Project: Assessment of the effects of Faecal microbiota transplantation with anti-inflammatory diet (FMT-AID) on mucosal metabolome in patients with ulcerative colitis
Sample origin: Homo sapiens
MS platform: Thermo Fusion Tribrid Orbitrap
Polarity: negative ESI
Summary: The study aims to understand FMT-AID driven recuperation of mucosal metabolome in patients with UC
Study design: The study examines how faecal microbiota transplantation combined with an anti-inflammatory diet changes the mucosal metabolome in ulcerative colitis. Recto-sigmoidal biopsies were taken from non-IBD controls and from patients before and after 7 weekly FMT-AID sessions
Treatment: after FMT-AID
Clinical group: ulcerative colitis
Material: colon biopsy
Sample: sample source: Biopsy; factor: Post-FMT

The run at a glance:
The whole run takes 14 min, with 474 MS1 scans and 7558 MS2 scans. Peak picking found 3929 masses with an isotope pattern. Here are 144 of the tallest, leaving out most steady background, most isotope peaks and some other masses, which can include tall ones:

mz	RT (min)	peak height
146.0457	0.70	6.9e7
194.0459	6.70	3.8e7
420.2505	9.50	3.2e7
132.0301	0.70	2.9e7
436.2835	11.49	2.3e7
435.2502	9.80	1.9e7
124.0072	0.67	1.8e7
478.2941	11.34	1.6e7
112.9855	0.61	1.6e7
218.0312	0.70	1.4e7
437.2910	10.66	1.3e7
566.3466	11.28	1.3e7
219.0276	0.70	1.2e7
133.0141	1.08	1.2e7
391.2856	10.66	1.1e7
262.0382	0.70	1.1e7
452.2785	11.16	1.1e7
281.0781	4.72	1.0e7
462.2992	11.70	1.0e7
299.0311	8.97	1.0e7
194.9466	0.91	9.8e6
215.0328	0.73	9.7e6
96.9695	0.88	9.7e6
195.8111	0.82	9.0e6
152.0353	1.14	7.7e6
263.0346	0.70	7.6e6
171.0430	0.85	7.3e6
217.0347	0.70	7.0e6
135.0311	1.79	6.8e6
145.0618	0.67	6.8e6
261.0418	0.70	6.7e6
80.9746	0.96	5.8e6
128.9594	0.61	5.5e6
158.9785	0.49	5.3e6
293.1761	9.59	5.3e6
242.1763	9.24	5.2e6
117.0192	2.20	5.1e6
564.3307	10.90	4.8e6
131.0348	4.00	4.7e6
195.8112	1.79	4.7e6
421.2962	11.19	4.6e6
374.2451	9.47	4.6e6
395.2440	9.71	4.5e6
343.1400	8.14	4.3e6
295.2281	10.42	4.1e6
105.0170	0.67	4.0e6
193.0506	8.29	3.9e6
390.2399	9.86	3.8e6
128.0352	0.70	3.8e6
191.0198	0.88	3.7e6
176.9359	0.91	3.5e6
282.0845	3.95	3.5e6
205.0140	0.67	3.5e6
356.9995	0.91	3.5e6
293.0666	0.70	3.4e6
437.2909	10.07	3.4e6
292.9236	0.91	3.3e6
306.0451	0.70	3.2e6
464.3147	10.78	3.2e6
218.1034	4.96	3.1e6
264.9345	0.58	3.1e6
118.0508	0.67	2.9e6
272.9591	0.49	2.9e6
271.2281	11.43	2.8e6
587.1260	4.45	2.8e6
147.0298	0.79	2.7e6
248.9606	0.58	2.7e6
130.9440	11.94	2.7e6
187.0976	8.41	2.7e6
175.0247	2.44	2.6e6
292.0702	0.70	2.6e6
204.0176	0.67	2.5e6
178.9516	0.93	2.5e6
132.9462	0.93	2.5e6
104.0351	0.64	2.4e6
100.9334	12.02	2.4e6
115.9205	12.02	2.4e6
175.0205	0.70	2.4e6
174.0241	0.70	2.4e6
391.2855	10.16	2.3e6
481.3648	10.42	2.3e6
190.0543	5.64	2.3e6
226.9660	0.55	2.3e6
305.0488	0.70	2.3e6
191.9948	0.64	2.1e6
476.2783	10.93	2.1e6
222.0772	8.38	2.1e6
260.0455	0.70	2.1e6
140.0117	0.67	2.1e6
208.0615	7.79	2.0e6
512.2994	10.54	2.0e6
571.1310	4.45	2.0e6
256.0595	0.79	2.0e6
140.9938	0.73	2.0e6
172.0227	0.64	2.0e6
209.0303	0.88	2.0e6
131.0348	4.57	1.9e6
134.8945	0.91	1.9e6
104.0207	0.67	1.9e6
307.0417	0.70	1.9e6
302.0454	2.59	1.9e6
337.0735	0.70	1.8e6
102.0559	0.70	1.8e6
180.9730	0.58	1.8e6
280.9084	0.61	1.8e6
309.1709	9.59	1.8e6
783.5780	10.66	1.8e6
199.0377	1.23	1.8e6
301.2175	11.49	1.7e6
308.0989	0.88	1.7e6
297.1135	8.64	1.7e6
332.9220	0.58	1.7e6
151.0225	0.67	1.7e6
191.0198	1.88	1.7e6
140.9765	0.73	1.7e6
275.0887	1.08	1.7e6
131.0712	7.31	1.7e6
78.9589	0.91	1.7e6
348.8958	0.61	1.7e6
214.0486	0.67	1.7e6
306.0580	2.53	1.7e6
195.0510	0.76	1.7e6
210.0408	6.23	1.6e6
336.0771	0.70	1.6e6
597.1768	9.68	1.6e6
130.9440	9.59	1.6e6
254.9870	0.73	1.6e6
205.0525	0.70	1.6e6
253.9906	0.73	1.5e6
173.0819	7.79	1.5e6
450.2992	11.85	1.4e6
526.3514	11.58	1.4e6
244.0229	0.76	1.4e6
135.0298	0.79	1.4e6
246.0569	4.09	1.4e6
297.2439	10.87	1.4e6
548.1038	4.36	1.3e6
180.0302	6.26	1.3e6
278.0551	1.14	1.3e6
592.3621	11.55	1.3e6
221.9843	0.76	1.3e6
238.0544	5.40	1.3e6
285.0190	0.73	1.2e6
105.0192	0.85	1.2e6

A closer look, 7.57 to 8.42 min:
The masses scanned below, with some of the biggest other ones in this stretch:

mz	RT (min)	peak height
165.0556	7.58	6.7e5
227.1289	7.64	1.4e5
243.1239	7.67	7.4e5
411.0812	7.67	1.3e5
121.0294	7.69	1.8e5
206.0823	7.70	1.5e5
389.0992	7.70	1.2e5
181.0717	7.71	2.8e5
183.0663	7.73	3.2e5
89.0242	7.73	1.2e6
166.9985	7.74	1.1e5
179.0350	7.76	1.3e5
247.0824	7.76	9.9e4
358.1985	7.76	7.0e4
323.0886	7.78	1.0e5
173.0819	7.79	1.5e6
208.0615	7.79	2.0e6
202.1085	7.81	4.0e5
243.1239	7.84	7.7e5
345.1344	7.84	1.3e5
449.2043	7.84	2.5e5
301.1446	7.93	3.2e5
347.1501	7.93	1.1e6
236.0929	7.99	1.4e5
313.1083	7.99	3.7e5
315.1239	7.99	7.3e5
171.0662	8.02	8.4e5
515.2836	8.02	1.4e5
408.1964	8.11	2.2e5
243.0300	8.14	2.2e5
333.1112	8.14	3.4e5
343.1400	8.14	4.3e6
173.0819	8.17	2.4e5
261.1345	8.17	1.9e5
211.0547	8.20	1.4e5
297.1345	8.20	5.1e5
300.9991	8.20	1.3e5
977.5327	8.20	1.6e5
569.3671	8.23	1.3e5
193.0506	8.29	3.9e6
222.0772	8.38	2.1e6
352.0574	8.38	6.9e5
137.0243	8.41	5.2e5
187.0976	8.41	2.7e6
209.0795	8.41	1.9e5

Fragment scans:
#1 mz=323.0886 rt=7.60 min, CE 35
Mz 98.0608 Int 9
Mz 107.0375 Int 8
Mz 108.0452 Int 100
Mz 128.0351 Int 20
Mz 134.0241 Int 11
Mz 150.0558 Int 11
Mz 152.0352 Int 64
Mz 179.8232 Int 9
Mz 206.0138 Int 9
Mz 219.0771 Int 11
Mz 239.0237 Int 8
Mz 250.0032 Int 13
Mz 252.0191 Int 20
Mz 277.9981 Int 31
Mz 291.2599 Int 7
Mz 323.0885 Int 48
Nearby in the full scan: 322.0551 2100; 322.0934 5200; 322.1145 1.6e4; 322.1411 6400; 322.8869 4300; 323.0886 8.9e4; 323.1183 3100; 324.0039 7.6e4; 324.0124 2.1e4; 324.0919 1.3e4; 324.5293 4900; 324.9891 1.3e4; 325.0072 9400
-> C14H15N2O7-; most likely C14H16N2O7 as [M-H]-. No structure assigned. (p = 0.96). Likely class: Carboxylic acids and derivatives.
Annotated peaks: 98.0608 = C5H8NO-; 108.0452 = C6H6NO-; 128.0351 = C5H6NO3-; 134.0241 = C7H4NO2-; 150.0558 = C8H8NO2-; 152.0352 = C7H6NO3-; 219.0771 = C11H11N2O3-; 323.0885 = C14H15N2O7- (precursor)
Ranked candidates for C14H16N2O7 [M-H]-: 0.11 CC(=O)NC(CCC(=O)Nc1ccc(O)c(C(=O)O)c1)C(=O)O (in silico); 0.89 other

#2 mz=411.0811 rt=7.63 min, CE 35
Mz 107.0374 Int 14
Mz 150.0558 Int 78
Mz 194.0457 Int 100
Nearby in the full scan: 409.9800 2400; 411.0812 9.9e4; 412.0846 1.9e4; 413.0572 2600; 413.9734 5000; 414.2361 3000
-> Composition C18H16N2NaO8-; not identified further. Another ion of the same compound would help confirm this. (p = 0.98).
Annotated peaks: 107.0374 = C6H5NO-•; 150.0558 = C8H8NO2-; 194.0457 = C9H8NO4-

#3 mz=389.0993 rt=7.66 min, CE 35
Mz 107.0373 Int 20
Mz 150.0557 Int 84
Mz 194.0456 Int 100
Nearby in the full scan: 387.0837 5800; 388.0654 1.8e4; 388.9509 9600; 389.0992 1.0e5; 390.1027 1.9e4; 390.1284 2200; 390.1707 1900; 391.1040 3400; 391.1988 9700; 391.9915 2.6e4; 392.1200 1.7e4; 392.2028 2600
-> Composition C18H17N2O8-; not identified further. (p = 1.00). Likely class: Benzene and substituted derivatives.
Annotated peaks: 107.0373 = C6H5NO-•; 150.0557 = C8H8NO2-; 194.0456 = C9H8NO4-

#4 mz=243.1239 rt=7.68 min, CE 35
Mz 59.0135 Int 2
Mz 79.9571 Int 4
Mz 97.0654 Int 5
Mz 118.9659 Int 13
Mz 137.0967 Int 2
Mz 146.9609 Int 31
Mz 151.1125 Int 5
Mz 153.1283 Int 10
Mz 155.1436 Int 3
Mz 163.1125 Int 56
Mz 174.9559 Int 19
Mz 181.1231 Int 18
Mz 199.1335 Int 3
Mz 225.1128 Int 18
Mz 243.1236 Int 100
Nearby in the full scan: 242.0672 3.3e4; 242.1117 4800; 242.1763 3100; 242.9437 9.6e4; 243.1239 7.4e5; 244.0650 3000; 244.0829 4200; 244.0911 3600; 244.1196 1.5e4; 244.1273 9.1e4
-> C12H19O5-; most likely C12H20O5 as [M-H]-. No structure assigned. (p = 0.98).
Annotated peaks: 59.0135 = C2H3O2-; 97.0654 = C6H9O-; 137.0967 = C9H13O-; 151.1125 = C10H15O-; 153.1283 = C10H17O-; 155.1436 = C10H19O-; 163.1125 = C11H15O-; 181.1231 = C11H17O2-; 199.1335 = C11H19O3-; 225.1128 = C12H17O4-; 243.1236 = C12H19O5- (precursor)

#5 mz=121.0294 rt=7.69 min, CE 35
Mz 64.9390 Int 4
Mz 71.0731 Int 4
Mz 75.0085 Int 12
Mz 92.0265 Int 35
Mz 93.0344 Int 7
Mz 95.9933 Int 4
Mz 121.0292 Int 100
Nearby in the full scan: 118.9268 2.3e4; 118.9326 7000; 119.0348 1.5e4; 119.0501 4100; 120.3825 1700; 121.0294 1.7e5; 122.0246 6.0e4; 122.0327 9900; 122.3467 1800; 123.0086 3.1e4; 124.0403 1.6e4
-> [M-H]- of C7H6O2; best candidate, uncertain: 4-hydroxybenzaldehyde, O=Cc1ccc(O)cc1. (p = 0.61). Likely class: Organooxygen compounds. A better scan would help confirm this.
Annotated peaks: 92.0265 = C6H4O-•; 93.0344 = C6H5O-; 121.0292 = C7H5O2- (precursor)
Ranked candidates for C7H6O2 [M-H]-: 0.61 4-hydroxybenzaldehyde, O=Cc1ccc(O)cc1; 0.17 3-Hydroxybenzaldehyde, O=Cc1cccc(O)c1; 0.22 other

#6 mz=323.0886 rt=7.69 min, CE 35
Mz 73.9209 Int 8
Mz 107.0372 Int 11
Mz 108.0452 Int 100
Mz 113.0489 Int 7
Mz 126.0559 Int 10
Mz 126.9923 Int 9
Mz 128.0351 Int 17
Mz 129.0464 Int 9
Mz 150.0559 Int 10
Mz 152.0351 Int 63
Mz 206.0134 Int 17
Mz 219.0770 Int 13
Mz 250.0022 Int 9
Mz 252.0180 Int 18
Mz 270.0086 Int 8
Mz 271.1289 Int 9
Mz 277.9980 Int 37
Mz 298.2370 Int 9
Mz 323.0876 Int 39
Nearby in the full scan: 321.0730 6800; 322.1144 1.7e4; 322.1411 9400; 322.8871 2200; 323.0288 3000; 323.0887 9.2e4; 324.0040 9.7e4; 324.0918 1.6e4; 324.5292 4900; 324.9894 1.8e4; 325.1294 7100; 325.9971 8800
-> C14H15N2O7-; most likely C14H16N2O7 as [M-H]-. No structure assigned. (p = 0.95). Likely class: Carboxylic acids and derivatives.
Annotated peaks: 107.0372 = C6H5NO-•; 108.0452 = C6H6NO-; 126.0559 = C6H8NO2-; 128.0351 = C5H6NO3-; 129.0464 = C8H5N2-; 150.0559 = C8H8NO2-; 152.0351 = C7H6NO3-; 219.0770 = C11H11N2O3-; 323.0876 = C14H15N2O7- (precursor)
Ranked candidates for C14H16N2O7 [M-H]-: 0.11 CC(=O)NC(CCC(=O)Nc1ccc(O)c(C(=O)O)c1)C(=O)O (in silico); 0.89 other

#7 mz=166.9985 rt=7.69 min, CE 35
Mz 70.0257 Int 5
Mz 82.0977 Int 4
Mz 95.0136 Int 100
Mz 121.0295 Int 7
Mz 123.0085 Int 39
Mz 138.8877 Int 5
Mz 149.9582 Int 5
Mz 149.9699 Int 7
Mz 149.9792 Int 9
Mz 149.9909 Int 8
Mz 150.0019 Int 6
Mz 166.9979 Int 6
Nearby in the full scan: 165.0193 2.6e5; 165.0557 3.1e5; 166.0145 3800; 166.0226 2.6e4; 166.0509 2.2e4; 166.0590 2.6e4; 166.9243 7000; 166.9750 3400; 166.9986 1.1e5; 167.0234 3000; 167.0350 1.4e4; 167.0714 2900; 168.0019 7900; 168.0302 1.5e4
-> C7H3O5-; most likely C7H4O5 as [M-H]-. No structure assigned. (p = 0.96).
Annotated peaks: 95.0136 = C5H3O2-; 166.9979 = C7H3O5- (precursor)
Ranked candidates for C7H4O5 [M-H]-: 0.09 O=C(O)C1=CC(=O)C(=O)C(O)=C1; 0.05 O=C(O)C1=CC(=O)C(O)=CC1=O (in silico); 0.03 2,5,6-trioxocyclohex-3-ene-1-carboxylic acid, O=C1C=CC(=O)C(C(=O)O)C1=O; 0.03 2-oxo-3-(5-oxofuran-2-ylidene)propanoic acid, O=C1C=CC(=CC(=O)C(=O)O)O1; 0.80 other

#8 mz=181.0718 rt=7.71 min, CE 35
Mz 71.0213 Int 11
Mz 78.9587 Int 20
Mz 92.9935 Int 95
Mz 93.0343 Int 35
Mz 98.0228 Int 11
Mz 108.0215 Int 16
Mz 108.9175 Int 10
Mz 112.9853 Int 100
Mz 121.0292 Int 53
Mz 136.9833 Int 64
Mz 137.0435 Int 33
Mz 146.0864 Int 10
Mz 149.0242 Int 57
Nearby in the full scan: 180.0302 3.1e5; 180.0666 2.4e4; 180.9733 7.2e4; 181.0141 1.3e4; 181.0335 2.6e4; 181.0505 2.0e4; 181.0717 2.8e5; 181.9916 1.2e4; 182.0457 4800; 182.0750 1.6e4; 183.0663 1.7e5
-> Ion formula probably C6H13O6-. Much of the strong signal is not assigned to this ion.

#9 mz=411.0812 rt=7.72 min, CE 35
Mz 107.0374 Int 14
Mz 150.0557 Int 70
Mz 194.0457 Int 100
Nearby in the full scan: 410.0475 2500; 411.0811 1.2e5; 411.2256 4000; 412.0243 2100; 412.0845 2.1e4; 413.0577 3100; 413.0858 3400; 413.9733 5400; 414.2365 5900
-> Composition C18H16N2NaO8-; not identified further. Another ion of the same compound would help confirm this. (p = 0.98).
Annotated peaks: 107.0374 = C6H5NO-•; 150.0557 = C8H8NO2-; 194.0457 = C9H8NO4-

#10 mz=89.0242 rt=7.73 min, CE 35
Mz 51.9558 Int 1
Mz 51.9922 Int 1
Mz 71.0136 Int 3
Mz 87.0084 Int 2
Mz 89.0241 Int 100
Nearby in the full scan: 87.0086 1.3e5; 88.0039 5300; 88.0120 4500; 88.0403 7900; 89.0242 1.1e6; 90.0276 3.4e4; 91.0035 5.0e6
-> Ion formula probably C3H5O3-.

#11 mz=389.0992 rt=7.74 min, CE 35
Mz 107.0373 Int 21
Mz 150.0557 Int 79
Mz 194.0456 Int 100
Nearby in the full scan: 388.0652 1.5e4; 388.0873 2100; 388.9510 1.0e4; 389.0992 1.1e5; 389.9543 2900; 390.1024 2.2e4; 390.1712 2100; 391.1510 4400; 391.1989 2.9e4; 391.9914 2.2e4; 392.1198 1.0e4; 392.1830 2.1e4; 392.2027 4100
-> Composition C18H17N2O8-; not identified further. (p = 1.00). Likely class: Benzene and substituted derivatives.
Annotated peaks: 107.0373 = C6H5NO-•; 150.0557 = C8H8NO2-; 194.0456 = C9H8NO4-

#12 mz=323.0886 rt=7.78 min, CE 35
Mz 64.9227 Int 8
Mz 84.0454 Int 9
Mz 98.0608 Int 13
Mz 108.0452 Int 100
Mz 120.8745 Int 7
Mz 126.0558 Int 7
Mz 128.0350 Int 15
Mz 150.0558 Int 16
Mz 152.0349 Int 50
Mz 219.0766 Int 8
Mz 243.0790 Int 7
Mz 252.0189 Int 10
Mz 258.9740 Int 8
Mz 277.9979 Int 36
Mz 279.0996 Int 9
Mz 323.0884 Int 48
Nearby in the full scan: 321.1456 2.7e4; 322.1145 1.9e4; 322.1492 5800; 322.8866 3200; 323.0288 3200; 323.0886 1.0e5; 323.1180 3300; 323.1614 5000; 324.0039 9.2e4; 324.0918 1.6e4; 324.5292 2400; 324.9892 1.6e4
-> C14H15N2O7-; most likely C14H16N2O7 as [M-H]-. No structure assigned. (p = 0.97). Likely class: Carboxylic acids and derivatives.
Annotated peaks: 84.0454 = C4H6NO-; 98.0608 = C5H8NO-; 108.0452 = C6H6NO-; 126.0558 = C6H8NO2-; 128.0350 = C5H6NO3-; 150.0558 = C8H8NO2-; 152.0349 = C7H6NO3-; 219.0766 = C11H11N2O3-; 323.0884 = C14H15N2O7- (precursor)
Ranked candidates for C14H16N2O7 [M-H]-: 0.11 CC(=O)NC(CCC(=O)Nc1ccc(O)c(C(=O)O)c1)C(=O)O (in silico); 0.89 other

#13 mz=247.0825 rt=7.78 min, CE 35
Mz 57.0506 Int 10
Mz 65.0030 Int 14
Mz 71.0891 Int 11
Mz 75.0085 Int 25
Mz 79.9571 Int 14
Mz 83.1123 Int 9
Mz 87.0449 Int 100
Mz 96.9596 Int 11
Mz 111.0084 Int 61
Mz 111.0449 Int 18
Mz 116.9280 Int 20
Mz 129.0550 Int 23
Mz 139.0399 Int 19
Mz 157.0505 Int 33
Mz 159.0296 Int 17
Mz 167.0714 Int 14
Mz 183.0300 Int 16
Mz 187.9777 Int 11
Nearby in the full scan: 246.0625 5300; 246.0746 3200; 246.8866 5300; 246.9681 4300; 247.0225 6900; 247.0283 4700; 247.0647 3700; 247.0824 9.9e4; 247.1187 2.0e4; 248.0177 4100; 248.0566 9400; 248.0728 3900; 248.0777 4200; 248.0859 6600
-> C10H15O7-; most likely C10H16O7 as [M-H]-. No structure assigned. (p = 0.97).
Annotated peaks: 65.0030 = C4HO-; 75.0085 = C2H3O3-; 87.0449 = C4H7O2-; 111.0084 = C5H3O3-; 111.0449 = C6H7O2-; 129.0550 = C6H9O3-; 139.0399 = C7H7O3-; 157.0505 = C7H9O4-; 159.0296 = C6H7O5-; 167.0714 = C9H11O3-; 183.0300 = C8H7O5-
Ranked candidates for C10H16O7 [M-H]-: 0.49 CCOC(=O)CC(O)(CC(=O)OCC)C(=O)O; 0.19 5-ethoxy-3-ethoxycarbonyl-3-hydroxy-5-oxopentanoic acid, CCOC(=O)CC(O)(CC(=O)O)C(=O)OCC; 0.32 other

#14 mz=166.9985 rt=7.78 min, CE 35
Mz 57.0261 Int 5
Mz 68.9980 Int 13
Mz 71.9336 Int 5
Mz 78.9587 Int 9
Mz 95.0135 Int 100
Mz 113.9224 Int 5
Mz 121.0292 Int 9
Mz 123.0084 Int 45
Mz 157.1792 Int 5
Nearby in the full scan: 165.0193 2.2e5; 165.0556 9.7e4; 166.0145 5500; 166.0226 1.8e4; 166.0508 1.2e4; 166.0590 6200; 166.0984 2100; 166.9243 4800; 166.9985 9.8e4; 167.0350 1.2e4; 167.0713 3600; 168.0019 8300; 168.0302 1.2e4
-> C7H3O5-; most likely C7H4O5 as [M-H]-. No structure assigned. (p = 0.96).
Annotated peaks: 68.9980 = C3HO2-; 95.0135 = C5H3O2-
Ranked candidates for C7H4O5 [M-H]-: 0.37 6-hydroxy-3,4-dioxocyclohexa-1,5-diene-1-carboxylic acid, O=C(O)C1=CC(=O)C(=O)C=C1O; 0.10 6-formyl-4-oxopyran-2-carboxylic acid, O=Cc1cc(=O)cc(C(=O)O)o1; 0.07 2-oxo-3-(5-oxofuran-2-ylidene)propanoic acid, O=C1C=CC(=CC(=O)C(=O)O)O1; 0.04 3-(2,5-dioxofuran-3-yl)prop-2-enoic acid, O=C(O)C=CC1=CC(=O)OC1=O; 0.42 other

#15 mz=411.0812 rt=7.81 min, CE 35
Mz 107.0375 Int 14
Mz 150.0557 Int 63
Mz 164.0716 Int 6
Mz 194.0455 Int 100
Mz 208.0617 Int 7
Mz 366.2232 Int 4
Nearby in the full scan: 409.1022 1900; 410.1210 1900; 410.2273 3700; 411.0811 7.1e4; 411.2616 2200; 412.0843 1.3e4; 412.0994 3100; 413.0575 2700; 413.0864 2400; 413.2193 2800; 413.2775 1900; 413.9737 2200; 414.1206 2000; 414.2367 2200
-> Composition C18H16N2NaO8-; not identified further. Another ion of the same compound would help confirm this. (p = 0.98).
Annotated peaks: 107.0375 = C6H5NO-•; 150.0557 = C8H8NO2-; 164.0716 = C9H10NO2-; 194.0455 = C9H8NO4-; 208.0617 = C10H10NO4-

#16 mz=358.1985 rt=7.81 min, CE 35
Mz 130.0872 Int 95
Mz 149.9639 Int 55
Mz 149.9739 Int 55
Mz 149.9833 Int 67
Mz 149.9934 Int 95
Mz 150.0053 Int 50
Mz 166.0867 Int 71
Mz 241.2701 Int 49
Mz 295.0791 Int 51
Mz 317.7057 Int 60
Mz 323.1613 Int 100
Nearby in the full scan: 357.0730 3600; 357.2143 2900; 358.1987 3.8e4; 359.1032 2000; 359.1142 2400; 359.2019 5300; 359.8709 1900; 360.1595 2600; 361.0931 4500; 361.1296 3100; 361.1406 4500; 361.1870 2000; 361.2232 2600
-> C16H28N3O6-; most likely C16H29N3O6 as [M-H]-. No structure assigned. A better scan would help confirm this. (p = 0.93).
Annotated peaks: 130.0872 = C6H12NO2-; 166.0867 = C9H12NO2-; 323.1613 = C16H23N2O5-

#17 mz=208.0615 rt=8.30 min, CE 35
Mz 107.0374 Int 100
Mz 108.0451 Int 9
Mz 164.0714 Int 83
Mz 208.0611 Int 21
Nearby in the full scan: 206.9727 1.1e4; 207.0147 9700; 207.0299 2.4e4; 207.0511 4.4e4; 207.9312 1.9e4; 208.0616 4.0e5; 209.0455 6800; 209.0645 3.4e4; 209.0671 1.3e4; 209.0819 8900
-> [M-H]- of C10H11NO4; best candidate, uncertain: 2-hydroxy-5-(propanoylamino)benzoic acid, CCC(=O)Nc1ccc(O)c(C(=O)O)c1. (p = 0.67). Likely class: Benzene and substituted derivatives.
Annotated peaks: 107.0374 = C6H5NO-•; 108.0451 = C6H6NO-; 164.0714 = C9H10NO2-; 208.0611 = C10H10NO4- (precursor)
Ranked candidates for C10H11NO4 [M-H]-: 0.67 2-hydroxy-5-(propanoylamino)benzoic acid, CCC(=O)Nc1ccc(O)c(C(=O)O)c1; 0.33 other

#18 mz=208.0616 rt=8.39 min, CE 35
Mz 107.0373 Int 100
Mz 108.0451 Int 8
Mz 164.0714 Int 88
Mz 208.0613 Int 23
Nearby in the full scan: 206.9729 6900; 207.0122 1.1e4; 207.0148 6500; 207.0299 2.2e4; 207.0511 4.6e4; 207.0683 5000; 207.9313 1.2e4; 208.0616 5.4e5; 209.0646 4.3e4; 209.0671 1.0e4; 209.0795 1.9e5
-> [M-H]- of C10H11NO4; best candidate, uncertain: 2-hydroxy-5-(propanoylamino)benzoic acid, CCC(=O)Nc1ccc(O)c(C(=O)O)c1. (p = 0.67). Likely class: Benzene and substituted derivatives.
Annotated peaks: 107.0373 = C6H5NO-•; 108.0451 = C6H6NO-; 164.0714 = C9H10NO2-; 208.0613 = C10H10NO4- (precursor)
Ranked candidates for C10H11NO4 [M-H]-: 0.67 2-hydroxy-5-(propanoylamino)benzoic acid, CCC(=O)Nc1ccc(O)c(C(=O)O)c1; 0.33 other

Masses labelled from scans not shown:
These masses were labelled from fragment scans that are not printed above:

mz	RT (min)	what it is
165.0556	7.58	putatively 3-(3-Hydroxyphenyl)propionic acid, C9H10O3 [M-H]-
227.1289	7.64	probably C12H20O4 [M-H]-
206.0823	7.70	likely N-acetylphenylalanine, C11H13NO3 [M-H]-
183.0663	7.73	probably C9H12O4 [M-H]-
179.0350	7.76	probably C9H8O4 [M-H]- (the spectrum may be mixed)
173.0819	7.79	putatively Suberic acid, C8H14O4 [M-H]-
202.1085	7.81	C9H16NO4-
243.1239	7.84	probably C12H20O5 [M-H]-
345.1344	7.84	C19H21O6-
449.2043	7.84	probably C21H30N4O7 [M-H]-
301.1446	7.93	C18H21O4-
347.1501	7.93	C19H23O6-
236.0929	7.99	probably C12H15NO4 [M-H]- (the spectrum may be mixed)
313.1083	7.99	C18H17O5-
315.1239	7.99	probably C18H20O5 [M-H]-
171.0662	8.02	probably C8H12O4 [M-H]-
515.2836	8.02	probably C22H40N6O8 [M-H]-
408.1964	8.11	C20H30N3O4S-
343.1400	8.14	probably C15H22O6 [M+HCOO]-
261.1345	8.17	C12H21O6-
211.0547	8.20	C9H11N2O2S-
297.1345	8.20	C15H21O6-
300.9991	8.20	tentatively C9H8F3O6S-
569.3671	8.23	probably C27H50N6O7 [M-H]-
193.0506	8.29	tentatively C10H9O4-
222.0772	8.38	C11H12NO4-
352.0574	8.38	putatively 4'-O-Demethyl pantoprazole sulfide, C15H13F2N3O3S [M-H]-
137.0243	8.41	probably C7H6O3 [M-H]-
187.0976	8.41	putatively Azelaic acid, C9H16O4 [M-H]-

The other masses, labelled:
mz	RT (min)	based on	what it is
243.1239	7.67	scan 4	probably C12H20O5 [M-H]-
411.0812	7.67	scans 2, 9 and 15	probably C18H16N2NaO8-
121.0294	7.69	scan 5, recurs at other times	tentatively 4-hydroxybenzaldehyde, C7H6O2 [M-H]- (perhaps background, or a peak's tail)
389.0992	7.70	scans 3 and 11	C18H17N2O8-
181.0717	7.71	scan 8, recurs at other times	tentatively C6H13O6- (the spectrum may be mixed) (perhaps background, or a peak's tail)
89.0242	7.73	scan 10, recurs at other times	tentatively C3H5O3- (perhaps background, or a peak's tail)
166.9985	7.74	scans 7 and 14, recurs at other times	probably C7H4O5 [M-H]- (perhaps background, or a peak's tail)
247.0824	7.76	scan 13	probably C10H16O7 [M-H]-
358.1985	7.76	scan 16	probably C16H29N3O6 [M-H]-
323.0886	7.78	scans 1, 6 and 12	probably C14H16N2O7 [M-H]-
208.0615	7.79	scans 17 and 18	tentatively 2-hydroxy-5-(propanoylamino)benzoic acid, C10H11NO4 [M-H]-
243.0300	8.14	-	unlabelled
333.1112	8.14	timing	probably [M+Cl]- of the molecule that gives 343.1400 (C15H22O6)
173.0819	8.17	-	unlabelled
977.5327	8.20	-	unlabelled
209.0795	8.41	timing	probably [M+Na-2H]- of the molecule that gives 187.0976 (putatively Azelaic acid)

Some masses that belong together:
- At 8.14 min, 2 masses probably come from one molecule, C15H22O6: 343.1400 [M+HCOO]- and 333.1112 [M+Cl]-.
- At 8.41 min, 2 masses probably come from one molecule, putatively Azelaic acid (C9H16O4): 187.0976 [M-H]- and 209.0795 [M+Na-2H]-.